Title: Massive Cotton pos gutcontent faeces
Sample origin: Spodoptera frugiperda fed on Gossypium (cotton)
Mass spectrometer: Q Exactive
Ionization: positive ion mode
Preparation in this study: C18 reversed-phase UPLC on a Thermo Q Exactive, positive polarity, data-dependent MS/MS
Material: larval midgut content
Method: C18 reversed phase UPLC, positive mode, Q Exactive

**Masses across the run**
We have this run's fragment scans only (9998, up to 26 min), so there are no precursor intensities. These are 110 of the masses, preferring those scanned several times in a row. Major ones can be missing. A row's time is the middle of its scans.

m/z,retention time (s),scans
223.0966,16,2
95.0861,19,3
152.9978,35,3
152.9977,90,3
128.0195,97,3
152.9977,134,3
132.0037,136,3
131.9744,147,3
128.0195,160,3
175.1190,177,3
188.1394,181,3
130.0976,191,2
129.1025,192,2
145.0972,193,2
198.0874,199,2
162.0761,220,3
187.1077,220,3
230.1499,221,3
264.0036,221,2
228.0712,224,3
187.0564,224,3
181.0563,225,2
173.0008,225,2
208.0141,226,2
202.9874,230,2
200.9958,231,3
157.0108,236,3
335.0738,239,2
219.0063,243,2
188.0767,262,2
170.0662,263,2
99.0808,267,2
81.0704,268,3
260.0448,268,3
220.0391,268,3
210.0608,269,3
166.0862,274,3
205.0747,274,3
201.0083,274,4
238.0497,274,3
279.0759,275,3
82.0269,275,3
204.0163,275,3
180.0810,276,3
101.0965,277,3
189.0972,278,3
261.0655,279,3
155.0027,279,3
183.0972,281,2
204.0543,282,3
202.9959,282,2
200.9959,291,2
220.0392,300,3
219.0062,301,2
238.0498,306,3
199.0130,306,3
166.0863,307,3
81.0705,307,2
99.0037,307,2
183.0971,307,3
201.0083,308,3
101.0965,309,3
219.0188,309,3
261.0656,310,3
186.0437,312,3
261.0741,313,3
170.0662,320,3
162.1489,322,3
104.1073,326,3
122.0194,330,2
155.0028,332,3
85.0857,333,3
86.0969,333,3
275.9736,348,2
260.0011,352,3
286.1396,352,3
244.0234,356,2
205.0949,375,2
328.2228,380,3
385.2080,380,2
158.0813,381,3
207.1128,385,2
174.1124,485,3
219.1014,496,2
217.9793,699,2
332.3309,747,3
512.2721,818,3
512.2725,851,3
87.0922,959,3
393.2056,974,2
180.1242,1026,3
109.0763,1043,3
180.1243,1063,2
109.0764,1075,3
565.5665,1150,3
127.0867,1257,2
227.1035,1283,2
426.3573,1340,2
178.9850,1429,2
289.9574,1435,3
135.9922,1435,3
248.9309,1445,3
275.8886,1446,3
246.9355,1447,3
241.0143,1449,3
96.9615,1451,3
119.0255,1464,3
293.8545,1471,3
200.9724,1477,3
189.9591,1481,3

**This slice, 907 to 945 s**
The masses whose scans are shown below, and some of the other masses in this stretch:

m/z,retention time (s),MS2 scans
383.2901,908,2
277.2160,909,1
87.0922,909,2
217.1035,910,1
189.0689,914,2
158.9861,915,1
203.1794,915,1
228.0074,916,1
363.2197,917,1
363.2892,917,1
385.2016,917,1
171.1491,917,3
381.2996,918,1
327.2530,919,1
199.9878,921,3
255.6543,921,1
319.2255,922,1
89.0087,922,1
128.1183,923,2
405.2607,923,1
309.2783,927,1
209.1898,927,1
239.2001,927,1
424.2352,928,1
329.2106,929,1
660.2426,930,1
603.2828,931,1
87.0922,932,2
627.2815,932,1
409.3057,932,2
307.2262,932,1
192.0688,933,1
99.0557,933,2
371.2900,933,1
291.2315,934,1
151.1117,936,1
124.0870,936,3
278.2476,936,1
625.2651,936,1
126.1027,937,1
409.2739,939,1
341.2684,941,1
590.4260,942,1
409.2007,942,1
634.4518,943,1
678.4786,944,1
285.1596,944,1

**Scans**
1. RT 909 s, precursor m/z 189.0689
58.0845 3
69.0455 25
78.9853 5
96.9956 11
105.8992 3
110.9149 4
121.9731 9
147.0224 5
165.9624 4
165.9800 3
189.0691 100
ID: Ion formula probably C7H13N2O2S+. This scan alone may not settle the call.

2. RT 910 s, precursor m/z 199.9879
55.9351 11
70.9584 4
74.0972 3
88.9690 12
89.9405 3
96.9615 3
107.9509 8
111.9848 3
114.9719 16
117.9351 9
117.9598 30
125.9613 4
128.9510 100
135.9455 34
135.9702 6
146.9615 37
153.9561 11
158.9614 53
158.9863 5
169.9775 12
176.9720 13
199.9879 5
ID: Likely inorganic or metal-containing ion. (p = 0.80)

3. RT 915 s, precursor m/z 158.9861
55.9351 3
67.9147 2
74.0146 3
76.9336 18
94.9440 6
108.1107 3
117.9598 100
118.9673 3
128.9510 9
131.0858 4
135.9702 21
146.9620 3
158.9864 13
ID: Likely inorganic or metal-containing ion. (p = 0.80)

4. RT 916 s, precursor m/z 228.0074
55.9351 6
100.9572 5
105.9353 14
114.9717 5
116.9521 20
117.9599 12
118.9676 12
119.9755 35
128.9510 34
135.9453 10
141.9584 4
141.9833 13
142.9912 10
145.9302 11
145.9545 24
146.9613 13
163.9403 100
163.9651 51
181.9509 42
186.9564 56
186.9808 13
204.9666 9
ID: Likely inorganic or metal-containing ion. (p = 0.80)

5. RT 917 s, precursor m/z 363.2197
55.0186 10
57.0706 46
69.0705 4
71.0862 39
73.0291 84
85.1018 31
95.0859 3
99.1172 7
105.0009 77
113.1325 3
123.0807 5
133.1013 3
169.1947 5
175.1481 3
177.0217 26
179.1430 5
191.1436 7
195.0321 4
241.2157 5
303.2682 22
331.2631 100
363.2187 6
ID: Ion formula probably C18H35O5S+. (p = 0.80).
Peak assignments: m/z 363.2187 C18H35O5S+ precursor | m/z 195.0321 C6H11O5S+ | m/z 191.1436 C13H19O+ | m/z 179.1430 C12H19O+ | m/z 177.0217 C6H9O4S+ | m/z 169.1947 C12H25+ | m/z 123.0807 C8H11O+ | m/z 105.0009 C3H5O2S+ | m/z 99.1172 C7H15+ | m/z 85.1018 C6H13+ | m/z 73.0291 C3H5O2+ | m/z 71.0862 C5H11+ | m/z 69.0705 C5H9+ | m/z 57.0706 C4H9+ | m/z 55.0186 C3H3O+
Candidates for C18H34O5S [M+H]+, with the chance of each: CCCCCCCCCCCCOC(=O)CCS(=O)CCC(=O)O (in silico): 17% | other: 83%

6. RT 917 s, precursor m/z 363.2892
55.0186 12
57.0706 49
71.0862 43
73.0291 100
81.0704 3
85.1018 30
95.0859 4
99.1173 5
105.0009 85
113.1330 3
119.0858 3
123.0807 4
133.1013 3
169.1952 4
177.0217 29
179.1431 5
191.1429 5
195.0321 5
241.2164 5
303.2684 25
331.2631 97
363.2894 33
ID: Ion formula probably C23H39O3+. (p = 0.78).
Peak assignments: m/z 363.2894 C23H39O3+ precursor | m/z 331.2631 C22H35O2+ (loss of CH4O) | m/z 303.2684 C21H35O+ (loss of C2H4O2) | m/z 241.2164 C15H29O2+ | m/z 191.1429 C13H19O+ | m/z 179.1431 C12H19O+ | m/z 99.1173 C7H15+ | m/z 85.1018 C6H13+ | m/z 73.0291 C3H5O2+ | m/z 71.0862 C5H11+ | m/z 57.0706 C4H9+ | m/z 55.0186 C3H3O+

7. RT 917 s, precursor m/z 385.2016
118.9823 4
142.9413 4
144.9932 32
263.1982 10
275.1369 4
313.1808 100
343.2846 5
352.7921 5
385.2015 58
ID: Ion formula probably C18H34NaO5S+. (p = 0.71).
Peak assignments: m/z 385.2015 C18H34NaO5S+ precursor | m/z 313.1808 C15H30NaO3S+ (loss of C3H4O2) | m/z 263.1982 C15H28NaO2+ | m/z 144.9932 C3H6NaO3S+ | m/z 142.9413 C2NaO4S+
Candidates for C18H34O5S [M+Na]+, with the chance of each: CCCCCCCCCCCCOC(=O)CCS(=O)CCC(=O)O (in silico): 13% | other: 87%

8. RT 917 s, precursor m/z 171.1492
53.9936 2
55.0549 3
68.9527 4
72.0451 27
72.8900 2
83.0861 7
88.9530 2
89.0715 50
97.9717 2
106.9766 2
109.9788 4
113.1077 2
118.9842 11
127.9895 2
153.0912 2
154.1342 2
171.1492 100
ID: [M+H]+ of C9H18N2O, probably 3-Cyclohexyl-1,1-dimethylurea, CN(C)C(=O)NC1CCCCC1. (p = 0.70).
Peak assignments: m/z 171.1492 C9H19N2O+ precursor | m/z 113.1077 C6H13N2+ (loss of C3H6O) | m/z 89.0715 C3H9N2O+ (loss of C6H10) | m/z 83.0861 C6H11+ from *C1CCCCC1 | m/z 72.0451 C3H6NO+ (loss of C6H13N) | m/z 55.0549 C4H7+
Candidates for C9H18N2O [M+H]+, with the chance of each: 3-Cyclohexyl-1,1-dimethylurea, CN(C)C(=O)NC1CCCCC1: 70% | other: 30%

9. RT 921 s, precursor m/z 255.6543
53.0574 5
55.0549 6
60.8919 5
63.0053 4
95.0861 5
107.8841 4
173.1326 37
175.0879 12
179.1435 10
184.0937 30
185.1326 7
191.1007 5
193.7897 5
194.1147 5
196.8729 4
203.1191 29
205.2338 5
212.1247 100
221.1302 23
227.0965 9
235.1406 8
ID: Low-mass fragments fit 55.0549 C4H7+.

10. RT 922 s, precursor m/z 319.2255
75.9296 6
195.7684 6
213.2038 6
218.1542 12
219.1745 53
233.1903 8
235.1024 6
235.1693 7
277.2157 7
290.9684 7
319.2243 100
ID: Candidate ion formulas, none certain: C20H31O3+ 0.24. Neutral losses: C2H2O to 277.2157.

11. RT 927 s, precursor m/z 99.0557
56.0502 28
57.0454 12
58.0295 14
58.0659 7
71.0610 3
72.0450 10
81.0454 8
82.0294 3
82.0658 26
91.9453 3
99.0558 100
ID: The ion is C4H7N2O+. (p = 1.00).
Peak assignments: m/z 99.0558 C4H7N2O+ precursor | m/z 82.0294 C4H4NO+ (loss of NH3) | m/z 81.0454 C4H5N2+ (loss of H2O) | m/z 72.0450 C3H6NO+ (loss of HCN) | m/z 71.0610 C3H7N2+ (loss of CO) | m/z 58.0295 C2H4NO+ (loss of C2H3N) | m/z 57.0454 C2H5N2+ (loss of C2H2O) | m/z 56.0502 C3H6N+ (loss of HNCO)

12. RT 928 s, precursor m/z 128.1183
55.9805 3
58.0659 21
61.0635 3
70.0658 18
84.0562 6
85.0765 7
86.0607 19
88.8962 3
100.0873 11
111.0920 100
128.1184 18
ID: The ion is C6H14N3+. (p = 1.00).
Peak assignments: m/z 128.1184 C6H14N3+ precursor | m/z 111.0920 C6H11N2+ (loss of NH3) | m/z 100.0873 C4H10N3+ (loss of C2H4) | m/z 85.0765 C4H9N2+ (loss of C2H5N) | m/z 84.0562 C3H6N3+ (loss of C3H8) | m/z 70.0658 C4H8N+ (loss of C2H6N2) | m/z 58.0659 C3H8N+ (loss of C3H6N2)
Candidates for C6H13N3 [M+H]+, with the chance of each: 3-(3-aminopropylamino)propanenitrile, N#CCCNCCCN: 10% | (2-methyl-1,4,5,6-tetrahydropyrimidin-6-yl)methanamine, CC1=NCCC(CN)N1: 6% | other: 84%

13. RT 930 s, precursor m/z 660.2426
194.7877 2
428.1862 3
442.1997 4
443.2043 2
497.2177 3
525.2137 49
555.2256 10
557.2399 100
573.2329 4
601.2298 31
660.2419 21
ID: Candidate ion formulas, none certain: C34H39NNaO11+ 0.15.

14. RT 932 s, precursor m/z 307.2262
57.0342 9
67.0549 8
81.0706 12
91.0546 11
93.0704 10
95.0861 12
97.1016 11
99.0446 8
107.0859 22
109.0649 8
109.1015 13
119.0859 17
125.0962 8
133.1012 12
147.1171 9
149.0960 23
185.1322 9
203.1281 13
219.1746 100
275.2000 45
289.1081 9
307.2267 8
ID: The ion is C19H31O3+. (p = 1.00).
Peak assignments: m/z 307.2267 C19H31O3+ precursor | m/z 219.1746 C15H23O+ (loss of C4H8O2) | m/z 149.0960 C10H13O+ | m/z 147.1171 C11H15+ | m/z 133.1012 C10H13+ | m/z 125.0962 C8H13O+ | m/z 119.0859 C9H11+ | m/z 109.1015 C8H13+ | m/z 109.0649 C7H9O+ | m/z 107.0859 C8H11+ | m/z 99.0446 C5H7O2+ | m/z 97.1016 C7H13+ | m/z 95.0861 C7H11+ | m/z 93.0704 C7H9+ | m/z 91.0546 C7H7+ | m/z 81.0706 C6H9+ | m/z 67.0549 C5H7+ | m/z 57.0342 C3H5O+

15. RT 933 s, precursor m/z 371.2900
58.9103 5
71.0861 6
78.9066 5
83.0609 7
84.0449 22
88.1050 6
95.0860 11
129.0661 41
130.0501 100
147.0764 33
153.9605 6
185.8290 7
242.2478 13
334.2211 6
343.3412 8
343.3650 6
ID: Ion C20H39N2O4+, likely [M+H]+ of C20H38N2O4; structure open. (p = 0.97).
Peak assignments: m/z 242.2478 C15H32NO+ | m/z 147.0764 C5H11N2O3+ | m/z 130.0501 C5H8NO3+ | m/z 129.0661 C5H9N2O2+ | m/z 95.0860 C7H11+ | m/z 84.0449 C4H6NO+ | m/z 83.0609 C4H7N2+ | m/z 71.0861 C5H11+
Candidates for C20H38N2O4 [M+H]+, with the chance of each: 5-amino-5-oxo-2-(pentadecanoylamino)pentanoic acid, CCCCCCCCCCCCCCC(=O)NC(CCC(N)=O)C(=O)O (in silico): 9% | other: 91%

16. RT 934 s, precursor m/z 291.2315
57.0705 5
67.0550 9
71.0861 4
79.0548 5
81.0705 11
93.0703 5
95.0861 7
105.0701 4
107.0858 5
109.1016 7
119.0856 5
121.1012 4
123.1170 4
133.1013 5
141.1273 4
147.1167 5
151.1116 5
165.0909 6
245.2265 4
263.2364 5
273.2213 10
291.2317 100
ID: The ion is C19H31O2+. (p = 0.99).
Peak assignments: m/z 291.2317 C19H31O2+ precursor | m/z 273.2213 C19H29O+ (loss of H2O) | m/z 245.2265 C18H29+ (loss of CH2O2) | m/z 165.0909 C10H13O2+ | m/z 151.1116 C10H15O+ | m/z 147.1167 C11H15+ | m/z 141.1273 C9H17O+ | m/z 133.1013 C10H13+ | m/z 123.1170 C9H15+ | m/z 121.1012 C9H13+ | m/z 119.0856 C9H11+ | m/z 109.1016 C8H13+ | m/z 107.0858 C8H11+ | m/z 105.0701 C8H9+ | m/z 95.0861 C7H11+ | m/z 93.0703 C7H9+ | m/z 81.0705 C6H9+ | m/z 79.0548 C6H7+ | m/z 71.0861 C5H11+ | m/z 67.0550 C5H7+ | m/z 57.0705 C4H9+

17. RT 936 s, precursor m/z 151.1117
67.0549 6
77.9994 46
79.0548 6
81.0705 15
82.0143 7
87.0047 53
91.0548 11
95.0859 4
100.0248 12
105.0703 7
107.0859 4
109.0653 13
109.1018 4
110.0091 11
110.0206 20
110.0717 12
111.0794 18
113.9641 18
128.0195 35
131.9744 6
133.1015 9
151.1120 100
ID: The ion is C10H15O+.

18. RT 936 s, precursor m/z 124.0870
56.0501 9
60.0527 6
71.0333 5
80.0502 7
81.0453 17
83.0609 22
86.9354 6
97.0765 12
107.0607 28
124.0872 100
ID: The ion is C6H10N3+. (p = 1.00).
Peak assignments: m/z 124.0872 C6H10N3+ precursor | m/z 107.0607 C6H7N2+ (loss of NH3) | m/z 97.0765 C5H9N2+ (loss of HCN) | m/z 83.0609 C4H7N2+ (loss of C2H3N) | m/z 81.0453 C4H5N2+ (loss of C2H5N) | m/z 80.0502 C5H6N+ (loss of CH4N2) | m/z 56.0501 C3H6N+ (loss of C3H4N2)

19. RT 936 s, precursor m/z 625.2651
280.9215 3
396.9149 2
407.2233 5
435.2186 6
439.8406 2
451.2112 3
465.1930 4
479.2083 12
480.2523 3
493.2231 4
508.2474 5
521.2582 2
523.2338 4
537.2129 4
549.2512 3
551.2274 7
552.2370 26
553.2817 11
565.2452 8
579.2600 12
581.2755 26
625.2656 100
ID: Ion C35H37N4O7+, likely [M+H]+ of C35H36N4O7; structure open. (p = 0.97). Class: Tetrapyrroles and derivatives.
Peak assignments: m/z 625.2656 C35H37N4O7+ precursor | m/z 581.2755 C34H37N4O5+ (loss of CO2) | m/z 579.2600 C34H35N4O5+ (loss of CH2O2) | m/z 565.2452 C33H33N4O5+ (loss of C2H4O2) | m/z 553.2817 C33H37N4O4+ (loss of C2O3) | m/z 552.2370 C32H32N4O5+• | m/z 549.2512 C33H33N4O4+ (loss of C2H4O3) | m/z 537.2129 C31H29N4O5+ (loss of C4H8O2) | m/z 523.2338 C31H31N4O4+

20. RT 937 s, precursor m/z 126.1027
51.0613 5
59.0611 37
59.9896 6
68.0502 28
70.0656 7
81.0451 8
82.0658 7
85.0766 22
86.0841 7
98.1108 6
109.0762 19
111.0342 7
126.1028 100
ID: The ion is C6H12N3+. (p = 1.00).
Peak assignments: m/z 126.1028 C6H12N3+ precursor | m/z 109.0762 C6H9N2+ (loss of NH3) | m/z 85.0766 C4H9N2+ (loss of C2H3N) | m/z 82.0658 C5H8N+ (loss of CH4N2) | m/z 81.0451 C4H5N2+ (loss of C2H7N) | m/z 70.0656 C4H8N+ (loss of C2H4N2) | m/z 68.0502 C4H6N+ (loss of C2H6N2) | m/z 59.0611 C2H7N2+ (loss of C4H5N)

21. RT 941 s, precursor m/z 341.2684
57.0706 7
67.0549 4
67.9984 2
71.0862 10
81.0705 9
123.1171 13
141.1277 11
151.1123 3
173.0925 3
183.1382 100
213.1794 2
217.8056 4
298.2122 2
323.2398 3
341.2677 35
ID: Ion formula probably C20H37O4+. (p = 0.84).
Peak assignments: m/z 341.2677 C20H37O4+ precursor | m/z 183.1382 C11H19O2+ | m/z 141.1277 C9H17O+ | m/z 123.1171 C9H15+ | m/z 81.0705 C6H9+ | m/z 71.0862 C5H11+ | m/z 67.0549 C5H7+ | m/z 57.0706 C4H9+

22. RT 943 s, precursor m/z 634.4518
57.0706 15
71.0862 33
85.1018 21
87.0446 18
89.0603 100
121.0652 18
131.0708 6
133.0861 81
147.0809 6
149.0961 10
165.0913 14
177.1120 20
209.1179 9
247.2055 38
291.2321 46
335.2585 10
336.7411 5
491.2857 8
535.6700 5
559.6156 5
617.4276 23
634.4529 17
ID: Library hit: Nonoxynol-9; C33H60O10; [M+NH4]+; C(COCCOCCOCCOCCOCCOCCOCCOc1ccc(CCCCCCCCC)cc1)OCCO.
Peak assignments: m/z 634.4529 C33H64NO10+ precursor | m/z 617.4276 C33H61O10+ (loss of NH3) | m/z 491.2857 C24H43O10+ from *c1ccc(OCCOCCOCCOCCOCCOCCOCCOCCOCCO)cc1 | m/z 335.2585 C21H35O3+ from *CCOCCOCCOc1ccc(CCCCCCCCC)cc1 | m/z 291.2321 C19H31O2+ from *CCOCCOc1ccc(CCCCCCCCC)cc1 | m/z 247.2055 C17H27O+ from *CCOc1ccc(CCCCCCCCC)cc1 | m/z 209.1179 C12H17O3+ | m/z 177.1120 C8H17O4+ from *CCOCCOCCOCCO | m/z 165.0913 C10H13O2+ | m/z 149.0961 C10H13O+ | m/z 147.0809 C10H11O+ | m/z 133.0861 C6H13O3+ from *CCOCCOCCO | m/z 131.0708 C6H11O3+ | m/z 121.0652 C8H9O+ | m/z 89.0603 C4H9O2+ from *CCOCCO | m/z 87.0446 C4H7O2+ | m/z 85.1018 C6H13+ from *CCCCCC | m/z 71.0862 C5H11+ from *CCCCC | m/z 57.0706 C4H9+ from *CCCC

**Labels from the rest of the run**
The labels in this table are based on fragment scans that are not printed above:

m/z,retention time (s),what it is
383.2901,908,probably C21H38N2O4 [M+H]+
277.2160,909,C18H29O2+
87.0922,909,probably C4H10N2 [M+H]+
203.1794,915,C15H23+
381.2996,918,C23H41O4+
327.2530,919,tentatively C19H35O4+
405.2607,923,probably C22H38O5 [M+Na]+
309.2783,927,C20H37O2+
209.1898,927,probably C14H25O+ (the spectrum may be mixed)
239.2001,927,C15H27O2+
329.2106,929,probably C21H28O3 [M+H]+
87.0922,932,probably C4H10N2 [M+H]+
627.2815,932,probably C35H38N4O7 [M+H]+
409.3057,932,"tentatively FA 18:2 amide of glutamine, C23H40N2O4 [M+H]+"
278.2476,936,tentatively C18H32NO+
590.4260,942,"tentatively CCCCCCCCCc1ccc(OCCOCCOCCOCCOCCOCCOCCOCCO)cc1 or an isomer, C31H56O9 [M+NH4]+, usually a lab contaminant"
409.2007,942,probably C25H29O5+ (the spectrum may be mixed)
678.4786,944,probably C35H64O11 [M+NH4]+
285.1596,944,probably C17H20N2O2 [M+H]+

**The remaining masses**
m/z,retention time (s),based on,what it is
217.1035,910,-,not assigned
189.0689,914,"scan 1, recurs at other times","tentatively C7H13N2O2S+ (perhaps background, or a peak's tail)"
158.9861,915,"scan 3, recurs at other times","probably an inorganic or metal-containing ion (perhaps background, or a peak's tail)"
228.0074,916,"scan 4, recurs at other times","probably an inorganic or metal-containing ion (perhaps background, or a peak's tail)"
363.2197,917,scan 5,tentatively C18H35O5S+
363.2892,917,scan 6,tentatively C23H39O3+
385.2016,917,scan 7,tentatively C18H34NaO5S+
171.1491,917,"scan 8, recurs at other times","likely 3-Cyclohexyl-1,1-dimethylurea, C9H18N2O [M+H]+ (perhaps background, or a peak's tail)"
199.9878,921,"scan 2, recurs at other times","probably an inorganic or metal-containing ion (perhaps background, or a peak's tail)"
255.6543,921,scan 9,not assigned
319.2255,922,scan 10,not assigned
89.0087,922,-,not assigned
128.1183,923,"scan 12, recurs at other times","C6H14N3+ (perhaps background, or a peak's tail)"
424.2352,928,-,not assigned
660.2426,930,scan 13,not assigned
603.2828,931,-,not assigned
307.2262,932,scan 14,C19H31O3+
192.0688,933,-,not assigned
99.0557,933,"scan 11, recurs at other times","C4H7N2O+ (perhaps background, or a peak's tail)"
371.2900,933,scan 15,probably C20H38N2O4 [M+H]+
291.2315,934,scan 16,C19H31O2+
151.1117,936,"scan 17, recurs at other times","probably C10H15O+ (perhaps background, or a peak's tail)"
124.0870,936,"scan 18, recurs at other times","C6H10N3+ (perhaps background, or a peak's tail)"
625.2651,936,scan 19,probably C35H36N4O7 [M+H]+
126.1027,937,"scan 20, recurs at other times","C6H12N3+ (perhaps background, or a peak's tail)"
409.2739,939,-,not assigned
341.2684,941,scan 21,tentatively C20H37O4+
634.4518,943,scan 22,"putatively Nonoxynol-9, C33H60O10 [M+NH4]+, usually a lab contaminant"